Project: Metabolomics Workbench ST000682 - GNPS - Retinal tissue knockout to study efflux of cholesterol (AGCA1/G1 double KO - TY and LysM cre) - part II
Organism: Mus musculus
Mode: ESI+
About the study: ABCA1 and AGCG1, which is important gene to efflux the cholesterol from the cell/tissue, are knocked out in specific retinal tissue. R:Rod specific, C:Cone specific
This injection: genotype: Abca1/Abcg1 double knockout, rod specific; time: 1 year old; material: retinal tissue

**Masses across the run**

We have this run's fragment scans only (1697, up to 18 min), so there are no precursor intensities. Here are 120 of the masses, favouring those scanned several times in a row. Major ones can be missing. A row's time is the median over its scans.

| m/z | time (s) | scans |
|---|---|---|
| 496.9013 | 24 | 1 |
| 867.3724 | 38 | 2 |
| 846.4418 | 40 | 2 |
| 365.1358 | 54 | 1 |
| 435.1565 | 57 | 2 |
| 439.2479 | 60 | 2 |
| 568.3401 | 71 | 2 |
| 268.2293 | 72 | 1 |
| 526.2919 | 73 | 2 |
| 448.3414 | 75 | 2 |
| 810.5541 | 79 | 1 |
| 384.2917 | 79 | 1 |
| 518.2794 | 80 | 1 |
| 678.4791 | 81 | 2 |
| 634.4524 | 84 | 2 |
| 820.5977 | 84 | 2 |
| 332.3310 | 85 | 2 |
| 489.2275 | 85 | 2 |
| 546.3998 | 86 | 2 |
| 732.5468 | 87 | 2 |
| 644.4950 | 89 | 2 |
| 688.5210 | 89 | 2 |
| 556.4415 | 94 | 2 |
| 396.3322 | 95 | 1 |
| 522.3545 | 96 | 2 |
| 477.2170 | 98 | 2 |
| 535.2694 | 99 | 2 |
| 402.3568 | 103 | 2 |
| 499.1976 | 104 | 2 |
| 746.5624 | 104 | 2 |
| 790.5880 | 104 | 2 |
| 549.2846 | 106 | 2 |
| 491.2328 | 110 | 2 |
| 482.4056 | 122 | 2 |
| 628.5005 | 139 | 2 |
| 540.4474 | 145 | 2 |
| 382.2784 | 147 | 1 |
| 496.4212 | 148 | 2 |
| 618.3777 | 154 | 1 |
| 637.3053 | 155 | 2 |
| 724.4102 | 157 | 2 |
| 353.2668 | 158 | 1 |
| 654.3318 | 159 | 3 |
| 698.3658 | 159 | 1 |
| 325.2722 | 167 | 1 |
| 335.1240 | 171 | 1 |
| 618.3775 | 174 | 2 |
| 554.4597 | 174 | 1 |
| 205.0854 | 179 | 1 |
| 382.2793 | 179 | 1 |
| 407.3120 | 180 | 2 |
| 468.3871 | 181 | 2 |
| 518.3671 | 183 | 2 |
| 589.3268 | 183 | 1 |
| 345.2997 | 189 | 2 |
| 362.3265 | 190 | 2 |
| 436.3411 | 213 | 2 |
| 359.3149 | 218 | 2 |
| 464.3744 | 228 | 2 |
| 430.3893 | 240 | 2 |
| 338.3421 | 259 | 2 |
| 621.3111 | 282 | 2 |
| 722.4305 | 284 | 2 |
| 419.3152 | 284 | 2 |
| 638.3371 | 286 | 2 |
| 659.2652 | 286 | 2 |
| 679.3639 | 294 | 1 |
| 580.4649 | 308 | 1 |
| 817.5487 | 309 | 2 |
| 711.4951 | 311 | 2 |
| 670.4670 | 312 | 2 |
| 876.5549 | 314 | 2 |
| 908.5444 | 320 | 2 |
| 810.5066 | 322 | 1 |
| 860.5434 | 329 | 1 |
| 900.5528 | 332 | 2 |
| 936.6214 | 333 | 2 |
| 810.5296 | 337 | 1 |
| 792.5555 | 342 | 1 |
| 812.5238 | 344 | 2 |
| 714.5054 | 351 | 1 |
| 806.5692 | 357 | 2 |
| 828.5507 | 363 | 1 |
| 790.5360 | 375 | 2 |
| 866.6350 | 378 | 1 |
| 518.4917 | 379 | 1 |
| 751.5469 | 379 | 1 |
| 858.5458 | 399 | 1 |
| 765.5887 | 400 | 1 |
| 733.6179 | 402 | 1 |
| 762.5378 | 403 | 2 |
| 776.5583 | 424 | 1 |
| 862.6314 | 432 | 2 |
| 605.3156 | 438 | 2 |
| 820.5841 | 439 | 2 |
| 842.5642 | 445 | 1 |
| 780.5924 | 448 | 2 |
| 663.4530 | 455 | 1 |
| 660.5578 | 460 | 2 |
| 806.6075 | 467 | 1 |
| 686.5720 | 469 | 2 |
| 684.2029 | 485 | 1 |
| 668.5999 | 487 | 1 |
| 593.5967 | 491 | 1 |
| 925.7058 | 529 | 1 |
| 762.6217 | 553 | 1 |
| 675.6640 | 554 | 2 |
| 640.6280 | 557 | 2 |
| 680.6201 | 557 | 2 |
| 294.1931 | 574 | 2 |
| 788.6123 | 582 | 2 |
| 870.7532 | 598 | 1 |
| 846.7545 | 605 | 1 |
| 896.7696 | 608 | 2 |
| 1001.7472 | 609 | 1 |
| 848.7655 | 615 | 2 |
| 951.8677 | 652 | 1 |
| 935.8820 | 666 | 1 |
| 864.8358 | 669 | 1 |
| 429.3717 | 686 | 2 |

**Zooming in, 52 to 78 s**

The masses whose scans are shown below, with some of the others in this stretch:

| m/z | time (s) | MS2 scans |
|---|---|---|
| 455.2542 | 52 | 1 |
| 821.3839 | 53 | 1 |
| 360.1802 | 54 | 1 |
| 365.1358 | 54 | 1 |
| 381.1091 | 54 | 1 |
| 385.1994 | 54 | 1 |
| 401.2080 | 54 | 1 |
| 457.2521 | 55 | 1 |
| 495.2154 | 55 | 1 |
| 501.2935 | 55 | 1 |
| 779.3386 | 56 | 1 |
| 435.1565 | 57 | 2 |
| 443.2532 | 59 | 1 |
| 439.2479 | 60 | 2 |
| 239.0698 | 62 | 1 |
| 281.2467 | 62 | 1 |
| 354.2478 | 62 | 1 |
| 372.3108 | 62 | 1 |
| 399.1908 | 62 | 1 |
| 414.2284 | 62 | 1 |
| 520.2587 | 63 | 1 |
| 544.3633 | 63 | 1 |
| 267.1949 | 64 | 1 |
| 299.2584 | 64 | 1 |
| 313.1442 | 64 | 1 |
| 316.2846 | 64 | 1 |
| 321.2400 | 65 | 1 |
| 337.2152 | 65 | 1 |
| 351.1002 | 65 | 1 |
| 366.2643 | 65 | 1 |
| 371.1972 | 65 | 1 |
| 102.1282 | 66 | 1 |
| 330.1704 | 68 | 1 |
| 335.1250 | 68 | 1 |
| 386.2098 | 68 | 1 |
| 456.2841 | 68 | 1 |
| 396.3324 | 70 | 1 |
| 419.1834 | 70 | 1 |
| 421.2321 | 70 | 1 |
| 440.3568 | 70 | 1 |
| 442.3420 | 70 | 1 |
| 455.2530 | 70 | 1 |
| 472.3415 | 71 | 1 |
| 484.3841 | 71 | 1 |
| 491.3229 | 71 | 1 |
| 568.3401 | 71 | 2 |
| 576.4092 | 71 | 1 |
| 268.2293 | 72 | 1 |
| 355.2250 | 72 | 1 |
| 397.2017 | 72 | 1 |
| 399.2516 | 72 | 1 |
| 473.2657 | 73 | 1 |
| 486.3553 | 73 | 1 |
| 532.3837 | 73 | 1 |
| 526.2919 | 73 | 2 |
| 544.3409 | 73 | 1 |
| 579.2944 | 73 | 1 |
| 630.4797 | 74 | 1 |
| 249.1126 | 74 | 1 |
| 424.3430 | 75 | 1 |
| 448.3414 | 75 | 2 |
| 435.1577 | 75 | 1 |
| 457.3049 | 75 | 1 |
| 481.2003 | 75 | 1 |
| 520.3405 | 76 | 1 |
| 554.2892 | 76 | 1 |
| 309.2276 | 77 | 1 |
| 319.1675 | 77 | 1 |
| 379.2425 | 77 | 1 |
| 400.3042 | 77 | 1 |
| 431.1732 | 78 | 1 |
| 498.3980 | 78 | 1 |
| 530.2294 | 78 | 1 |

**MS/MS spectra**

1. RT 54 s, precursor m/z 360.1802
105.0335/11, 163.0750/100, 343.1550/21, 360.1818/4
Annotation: [M+NH4]+ of C20H22O5; a weak lead is Di(propylene glycol) dibenzoate, CC(COCC(C)OC(=O)c1ccccc1)OC(=O)c1ccccc1 or something close to it. (p = 0.58).
Peaks: 105.0335: C7H5O+ | 163.0750: C10H11O2+ loss of C10H15NO3 | 343.1550: C20H23O5+ loss of NH3 | 360.1818: C20H26NO5+ (precursor)
Candidates for C20H22O5 [M+NH4]+, with the chance of each: Di(propylene glycol) dibenzoate, CC(COCC(C)OC(=O)c1ccccc1)OC(=O)c1ccccc1 (0.40) | 3-(3-benzoyloxypropoxy)propyl benzoate, O=C(OCCCOCCCOC(=O)c1ccccc1)c1ccccc1 (0.08) | 2-(2-benzoyloxypropoxy)propyl benzoate, CC(COC(=O)c1ccccc1)OCC(C)OC(=O)c1ccccc1 (0.04) | 2-(1-benzoyloxypropan-2-yloxy)propyl benzoate, CC(COC(=O)c1ccccc1)OC(C)COC(=O)c1ccccc1 (0.03) | none of these (0.45)

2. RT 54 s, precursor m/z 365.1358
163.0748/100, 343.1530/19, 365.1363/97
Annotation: Comes out with scan 1, and the two masses fit one molecule, C20H22O5, as [M+NH4]+ there and [M+Na]+ here. [M+Na]+ of C20H22O5; a weak lead is Di(propylene glycol) dibenzoate, CC(COCC(C)OC(=O)c1ccccc1)OC(=O)c1ccccc1 or something close to it. This ion alone may not settle the call. (p = 0.59).
Peaks: 163.0748: C10H11O2+ | 365.1363: C20H22NaO5+ (precursor)

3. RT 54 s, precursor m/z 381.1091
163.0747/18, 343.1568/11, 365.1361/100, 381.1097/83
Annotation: Elutes with scan 1, and together they fit one molecule, C20H22O5, as [M+NH4]+ there and [M+K]+ here. So this ion is probably C20H22KO5+.

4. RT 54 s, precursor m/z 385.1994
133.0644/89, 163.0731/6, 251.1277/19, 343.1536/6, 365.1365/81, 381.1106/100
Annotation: Best ion formula, uncertain: C23H29O5+. Some main peaks are unassigned, so the spectrum may be mixed.

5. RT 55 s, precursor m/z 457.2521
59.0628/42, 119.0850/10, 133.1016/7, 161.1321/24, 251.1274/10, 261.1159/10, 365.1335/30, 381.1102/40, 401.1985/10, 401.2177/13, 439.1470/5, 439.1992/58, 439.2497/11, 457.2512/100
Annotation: Small ions: 161.1321 C12H17+, 133.1016 C10H13+, 119.0850 C9H11+. No confident formula. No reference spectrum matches.

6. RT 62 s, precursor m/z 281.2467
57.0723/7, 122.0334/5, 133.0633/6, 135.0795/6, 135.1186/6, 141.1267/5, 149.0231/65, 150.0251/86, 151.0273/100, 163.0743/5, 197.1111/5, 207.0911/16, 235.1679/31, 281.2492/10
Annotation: Best ion formula, uncertain: C18H33O2+. This ion alone may not settle the call. Some main peaks are unassigned, so the spectrum may be mixed.

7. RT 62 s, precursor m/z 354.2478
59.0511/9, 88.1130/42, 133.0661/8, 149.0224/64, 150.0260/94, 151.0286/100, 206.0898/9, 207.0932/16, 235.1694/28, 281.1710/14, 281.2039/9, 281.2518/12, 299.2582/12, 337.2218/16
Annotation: Best ion formula, uncertain: C16H36NO7+. The call may need more than this one scan. Some main peaks are unassigned, so the spectrum may be mixed.

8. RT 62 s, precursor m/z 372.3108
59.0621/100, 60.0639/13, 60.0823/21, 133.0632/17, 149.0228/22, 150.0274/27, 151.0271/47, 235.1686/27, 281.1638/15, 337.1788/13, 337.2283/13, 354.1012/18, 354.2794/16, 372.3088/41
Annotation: Best ion formula, uncertain: C21H42NO4+. Some main peaks are unassigned, so the spectrum may be mixed.

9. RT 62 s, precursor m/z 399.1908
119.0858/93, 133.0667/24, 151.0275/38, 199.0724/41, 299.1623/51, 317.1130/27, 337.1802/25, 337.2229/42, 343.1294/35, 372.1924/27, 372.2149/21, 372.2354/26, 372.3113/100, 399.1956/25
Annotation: Best ion formula, uncertain: C22H27N2O5+.

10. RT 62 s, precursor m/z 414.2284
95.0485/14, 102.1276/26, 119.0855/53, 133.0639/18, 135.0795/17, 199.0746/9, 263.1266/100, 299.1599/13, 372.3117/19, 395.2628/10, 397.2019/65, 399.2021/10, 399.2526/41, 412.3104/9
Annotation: Best ion formula, uncertain: C24H32NO5+. A better scan would help confirm this. (p = 0.56).
Peaks: 95.0485: C6H7O+ | 119.0855: C9H11+ | 133.0639: C9H9O+ | 135.0795: C9H11O+ | 199.0746: C13H11O2+ | 263.1266: C15H19O4+ loss of C9H13NO | 397.2019: C24H29O5+ loss of NH3 | 399.2021: C23H29NO5+•

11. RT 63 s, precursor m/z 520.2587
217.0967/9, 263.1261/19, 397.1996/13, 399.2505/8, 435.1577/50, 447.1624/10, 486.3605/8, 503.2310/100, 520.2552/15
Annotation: Neutral losses: NH3 to 503.2310. Candidate ion formulas, none certain: C29H40NNaO4P+, score 0.85. Top candidate: [M+Na]+ of C29H40NO4P. Under C29H40NNaO4P+: assigned product ions: 503.2310 C29H37NaO4P+, 217.0967 C8H19NaO3P+. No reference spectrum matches.

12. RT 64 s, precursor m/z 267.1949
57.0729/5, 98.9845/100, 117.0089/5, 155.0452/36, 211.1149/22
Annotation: Ion formula C16H27O3+; adduct and structure open. This ion alone may not settle the call. Some main peaks are unassigned, so the spectrum may be mixed.

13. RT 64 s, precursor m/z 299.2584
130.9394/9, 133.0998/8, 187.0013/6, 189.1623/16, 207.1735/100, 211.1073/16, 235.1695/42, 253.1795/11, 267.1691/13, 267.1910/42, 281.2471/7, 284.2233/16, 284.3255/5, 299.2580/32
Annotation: Best ion formula, uncertain: C18H35O3+. Some main peaks are unassigned, so the spectrum may be mixed.

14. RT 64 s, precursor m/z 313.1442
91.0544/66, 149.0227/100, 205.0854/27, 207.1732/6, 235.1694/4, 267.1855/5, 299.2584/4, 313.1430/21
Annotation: Likely Benzyl butyl phthalate, CCCCOC(=O)c1ccccc1C(=O)OCc1ccccc1 or a close isomer (C19H20O4, [M+H]+). (p = 0.81). Class: Benzene and substituted derivatives.
Peaks: 91.0544: C7H7+ | 149.0227: C8H5O3+ loss of C11H16O | 205.0854: C12H13O3+ loss of C7H8O | 313.1430: C19H21O4+ (precursor)
Candidates for C19H20O4 [M+H]+, with the chance of each: Benzyl butyl phthalate, CCCCOC(=O)c1ccccc1C(=O)OCc1ccccc1 (0.45) | none of these (0.55)

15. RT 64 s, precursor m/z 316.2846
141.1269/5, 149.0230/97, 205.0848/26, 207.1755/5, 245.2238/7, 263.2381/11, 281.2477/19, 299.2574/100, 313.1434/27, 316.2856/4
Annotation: Likely formula C18H34O3 ([M+NH4]+, ion C18H38NO3+).

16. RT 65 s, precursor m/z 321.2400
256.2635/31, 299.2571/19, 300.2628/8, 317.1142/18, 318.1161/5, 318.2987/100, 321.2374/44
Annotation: Elutes with scan 15, and together they fit one molecule, C18H34O3, as [M+NH4]+ there and [M+Na]+ here. So this ion is probably C18H34NaO3+.

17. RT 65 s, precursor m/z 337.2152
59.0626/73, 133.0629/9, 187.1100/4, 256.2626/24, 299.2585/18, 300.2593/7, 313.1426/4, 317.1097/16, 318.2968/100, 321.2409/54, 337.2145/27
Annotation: Appears at about the same time as scan 15, and the two masses fit one molecule, C18H34O3, as [M+NH4]+ there and [M+K]+ here. So this ion is probably C18H34KO3+.

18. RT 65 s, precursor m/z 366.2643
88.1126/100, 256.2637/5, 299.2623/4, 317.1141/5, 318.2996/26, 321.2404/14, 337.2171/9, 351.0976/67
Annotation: Best ion formula, uncertain: C21H36NO4+. A better scan would help confirm this. (p = 0.76).
Peaks: 88.1126: C5H14N+ | 321.2404: C20H33O3+ loss of CH3NO

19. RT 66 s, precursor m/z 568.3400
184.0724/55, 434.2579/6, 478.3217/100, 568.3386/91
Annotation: Probably LPC 22:6, C30H50NO7P, as [M+H]+. (p = 0.74).
Peaks: 184.0724: C5H15NO4P+ | 478.3217: C28H47O4P+• | 568.3386: C30H51NO7P+ (precursor)

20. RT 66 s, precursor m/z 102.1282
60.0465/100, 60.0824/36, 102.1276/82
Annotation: Best ion formula, uncertain: C6H16N+. Some main peaks are unassigned, so the spectrum may be mixed.

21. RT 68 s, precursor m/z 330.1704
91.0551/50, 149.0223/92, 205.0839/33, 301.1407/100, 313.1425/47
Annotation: Ion formula C19H24NO4+; adduct and structure open. This ion alone may not settle the call. (p = 0.92).
Peaks: 91.0551: C7H7+ | 149.0223: C8H5O3+ loss of C11H19NO | 313.1425: C19H21O4+ loss of NH3

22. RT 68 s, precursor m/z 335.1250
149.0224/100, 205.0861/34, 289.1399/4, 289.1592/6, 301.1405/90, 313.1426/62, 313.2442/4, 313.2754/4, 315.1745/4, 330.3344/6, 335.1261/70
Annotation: Ion formula C16H24KO5+; adduct and structure open. This ion alone may not settle the call.

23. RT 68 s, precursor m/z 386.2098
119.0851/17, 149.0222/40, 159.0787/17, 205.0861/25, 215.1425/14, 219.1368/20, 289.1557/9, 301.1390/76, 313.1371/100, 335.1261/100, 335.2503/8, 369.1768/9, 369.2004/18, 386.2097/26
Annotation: Small ions: 119.0851 C9H11+. No confident formula. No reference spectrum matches.

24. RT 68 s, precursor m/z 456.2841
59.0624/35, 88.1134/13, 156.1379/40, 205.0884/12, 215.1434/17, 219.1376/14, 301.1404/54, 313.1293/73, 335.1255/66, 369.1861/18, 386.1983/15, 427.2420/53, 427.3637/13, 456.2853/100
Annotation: No confident formula. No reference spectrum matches.

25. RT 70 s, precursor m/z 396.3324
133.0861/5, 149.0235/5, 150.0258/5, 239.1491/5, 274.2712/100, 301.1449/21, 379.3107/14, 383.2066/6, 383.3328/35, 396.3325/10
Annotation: Best ion formula, uncertain: C20H46NO6+. The call may need more than this one scan.

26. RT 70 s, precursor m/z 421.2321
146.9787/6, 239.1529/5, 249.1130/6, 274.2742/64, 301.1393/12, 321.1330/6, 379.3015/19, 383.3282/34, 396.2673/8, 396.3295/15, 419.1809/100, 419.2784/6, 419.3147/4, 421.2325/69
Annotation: Best ion formula, uncertain: C18H39NaO7P+. This ion alone may not settle the call. Some main peaks are unassigned, so the spectrum may be mixed.

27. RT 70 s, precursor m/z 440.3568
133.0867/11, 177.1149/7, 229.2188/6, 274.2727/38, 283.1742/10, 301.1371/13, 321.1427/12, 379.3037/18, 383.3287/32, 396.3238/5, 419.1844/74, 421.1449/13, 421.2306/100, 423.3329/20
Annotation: Best ion formula, uncertain: C22H50NO7+. A better scan would help confirm this. Some main peaks are unassigned, so the spectrum may be mixed.

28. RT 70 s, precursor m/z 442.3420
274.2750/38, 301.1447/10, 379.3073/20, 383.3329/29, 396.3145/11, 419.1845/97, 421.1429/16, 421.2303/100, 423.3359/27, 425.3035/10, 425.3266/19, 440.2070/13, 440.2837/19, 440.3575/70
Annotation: No confident formula. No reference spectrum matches.

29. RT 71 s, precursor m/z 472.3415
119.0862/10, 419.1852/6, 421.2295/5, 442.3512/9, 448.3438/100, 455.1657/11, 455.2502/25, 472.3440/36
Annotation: Small ions: 119.0862 C9H11+. Candidate ion formulas, none certain: C29H46NO4+, score 0.18. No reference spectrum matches.

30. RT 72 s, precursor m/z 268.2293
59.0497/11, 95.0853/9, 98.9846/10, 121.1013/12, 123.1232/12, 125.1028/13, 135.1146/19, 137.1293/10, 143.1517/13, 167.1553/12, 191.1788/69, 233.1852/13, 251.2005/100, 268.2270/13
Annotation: Small ions: 59.0497 C3H7O+. No confident formula. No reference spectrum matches.

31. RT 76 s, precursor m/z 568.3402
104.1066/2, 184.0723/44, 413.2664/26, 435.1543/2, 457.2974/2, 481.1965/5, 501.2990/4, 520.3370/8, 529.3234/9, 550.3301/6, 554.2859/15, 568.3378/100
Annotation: lysophosphatidylcholine; LPC 22:6; C30H50NO7P; [M+H]+. The chain is known only by its carbons and double bonds.
Peaks: 104.1066: C5H14NO+ | 184.0723: C5H15NO4P+ | 501.2990: C26H46O7P+ loss of C4H5N | 550.3301: C30H49NO6P+ loss of H2O | 568.3378: C30H51NO7P+ (precursor)

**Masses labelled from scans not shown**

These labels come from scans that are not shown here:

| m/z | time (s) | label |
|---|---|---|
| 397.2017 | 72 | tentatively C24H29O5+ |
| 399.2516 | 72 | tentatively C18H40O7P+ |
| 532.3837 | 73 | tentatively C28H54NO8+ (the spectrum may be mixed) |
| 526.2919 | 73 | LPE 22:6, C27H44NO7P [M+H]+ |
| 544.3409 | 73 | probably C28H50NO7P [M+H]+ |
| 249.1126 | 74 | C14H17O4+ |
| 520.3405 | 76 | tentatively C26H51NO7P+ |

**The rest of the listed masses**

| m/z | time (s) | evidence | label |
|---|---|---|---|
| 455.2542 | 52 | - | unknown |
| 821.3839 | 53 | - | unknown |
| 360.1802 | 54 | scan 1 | tentatively Di(propylene glycol) dibenzoate or an isomer, C20H22O5 [M+NH4]+, usually a lab contaminant |
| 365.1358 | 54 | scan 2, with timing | probably [M+Na]+ of the molecule that gives 360.1802 (tentatively Di(propylene glycol) dibenzoate or an isomer), usually a lab contaminant |
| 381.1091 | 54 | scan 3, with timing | probably [M+K]+ of the molecule that gives 360.1802 (tentatively Di(propylene glycol) dibenzoate or an isomer), usually a lab contaminant |
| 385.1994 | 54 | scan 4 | tentatively C23H29O5+ (the spectrum may be mixed) |
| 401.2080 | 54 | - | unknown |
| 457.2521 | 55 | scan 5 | unknown |
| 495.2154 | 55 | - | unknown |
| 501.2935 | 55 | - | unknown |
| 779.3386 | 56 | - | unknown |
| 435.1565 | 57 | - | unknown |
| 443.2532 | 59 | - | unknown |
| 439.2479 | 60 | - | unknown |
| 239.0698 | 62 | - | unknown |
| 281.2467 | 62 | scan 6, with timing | probably [M+H-H2O]+ of the molecule that gives 316.2846 (C18H34O3) |
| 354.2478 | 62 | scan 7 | tentatively C16H36NO7+ (the spectrum may be mixed) |
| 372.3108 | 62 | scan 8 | tentatively C21H42NO4+ (the spectrum may be mixed) |
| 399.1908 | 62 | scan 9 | tentatively C22H27N2O5+ |
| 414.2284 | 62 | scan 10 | tentatively C24H32NO5+ |
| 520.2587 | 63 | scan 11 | unknown |
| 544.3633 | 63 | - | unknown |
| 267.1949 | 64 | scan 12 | probably C16H27O3+ (the spectrum may be mixed) |
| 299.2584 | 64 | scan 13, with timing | probably [M+H]+ of the molecule that gives 316.2846 (C18H34O3) |
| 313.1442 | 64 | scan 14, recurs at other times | likely Benzyl butyl phthalate or an isomer, C19H20O4 [M+H]+, usually a lab contaminant (perhaps background, or a peak's tail) |
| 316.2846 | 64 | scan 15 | probably C18H34O3 [M+NH4]+ |
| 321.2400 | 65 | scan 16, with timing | probably [M+Na]+ of the molecule that gives 316.2846 (C18H34O3) |
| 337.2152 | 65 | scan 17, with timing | probably [M+K]+ of the molecule that gives 316.2846 (C18H34O3) |
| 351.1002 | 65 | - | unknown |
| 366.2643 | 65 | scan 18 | tentatively C21H36NO4+ |
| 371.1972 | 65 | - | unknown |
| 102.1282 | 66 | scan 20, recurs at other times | tentatively C6H16N+ (the spectrum may be mixed) (perhaps background, or a peak's tail) |
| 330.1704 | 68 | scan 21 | probably C19H24NO4+ |
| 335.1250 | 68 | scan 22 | probably C16H24KO5+ |
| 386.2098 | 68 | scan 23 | unknown |
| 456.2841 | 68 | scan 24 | unknown |
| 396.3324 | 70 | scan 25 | tentatively C20H46NO6+, in a PEG-type series, so probably a contaminant |
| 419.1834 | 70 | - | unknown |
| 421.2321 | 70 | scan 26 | tentatively C18H39NaO7P+ (the spectrum may be mixed) |
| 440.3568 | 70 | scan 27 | tentatively C22H50NO7+ (the spectrum may be mixed), in a PEG-type series, so probably a contaminant |
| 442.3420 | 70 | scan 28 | unknown |
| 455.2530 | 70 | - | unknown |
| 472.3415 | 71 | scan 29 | unknown |
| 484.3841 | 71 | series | likely an ethoxylated polymer, in a series with steps of C2H4O |
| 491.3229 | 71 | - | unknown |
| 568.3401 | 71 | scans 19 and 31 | likely LPC 22:6, C30H50NO7P [M+H]+ |
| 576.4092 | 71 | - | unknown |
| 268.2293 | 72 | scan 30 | unknown |
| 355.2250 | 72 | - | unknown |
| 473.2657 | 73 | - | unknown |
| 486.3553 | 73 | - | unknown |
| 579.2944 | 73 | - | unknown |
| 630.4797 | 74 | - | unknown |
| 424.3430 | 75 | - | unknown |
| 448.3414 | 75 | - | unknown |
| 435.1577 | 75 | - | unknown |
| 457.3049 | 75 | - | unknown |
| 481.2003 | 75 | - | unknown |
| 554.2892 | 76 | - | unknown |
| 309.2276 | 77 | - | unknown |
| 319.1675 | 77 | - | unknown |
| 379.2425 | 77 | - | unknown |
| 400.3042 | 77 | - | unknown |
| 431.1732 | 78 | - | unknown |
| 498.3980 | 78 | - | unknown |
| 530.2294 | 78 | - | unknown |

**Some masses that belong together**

- At 54 s, 3 masses probably come from one molecule, tentatively Di(propylene glycol) dibenzoate or an isomer (C20H22O5), usually a lab contaminant: 360.1802 [M+NH4]+, 365.1358 [M+Na]+ and 381.1091 [M+K]+.
- At 64 s, 5 masses probably come from one molecule, C18H34O3: 316.2846 [M+NH4]+, 299.2584 [M+H]+, 321.2400 [M+Na]+, 337.2152 [M+K]+ and 281.2467 [M+H-H2O]+.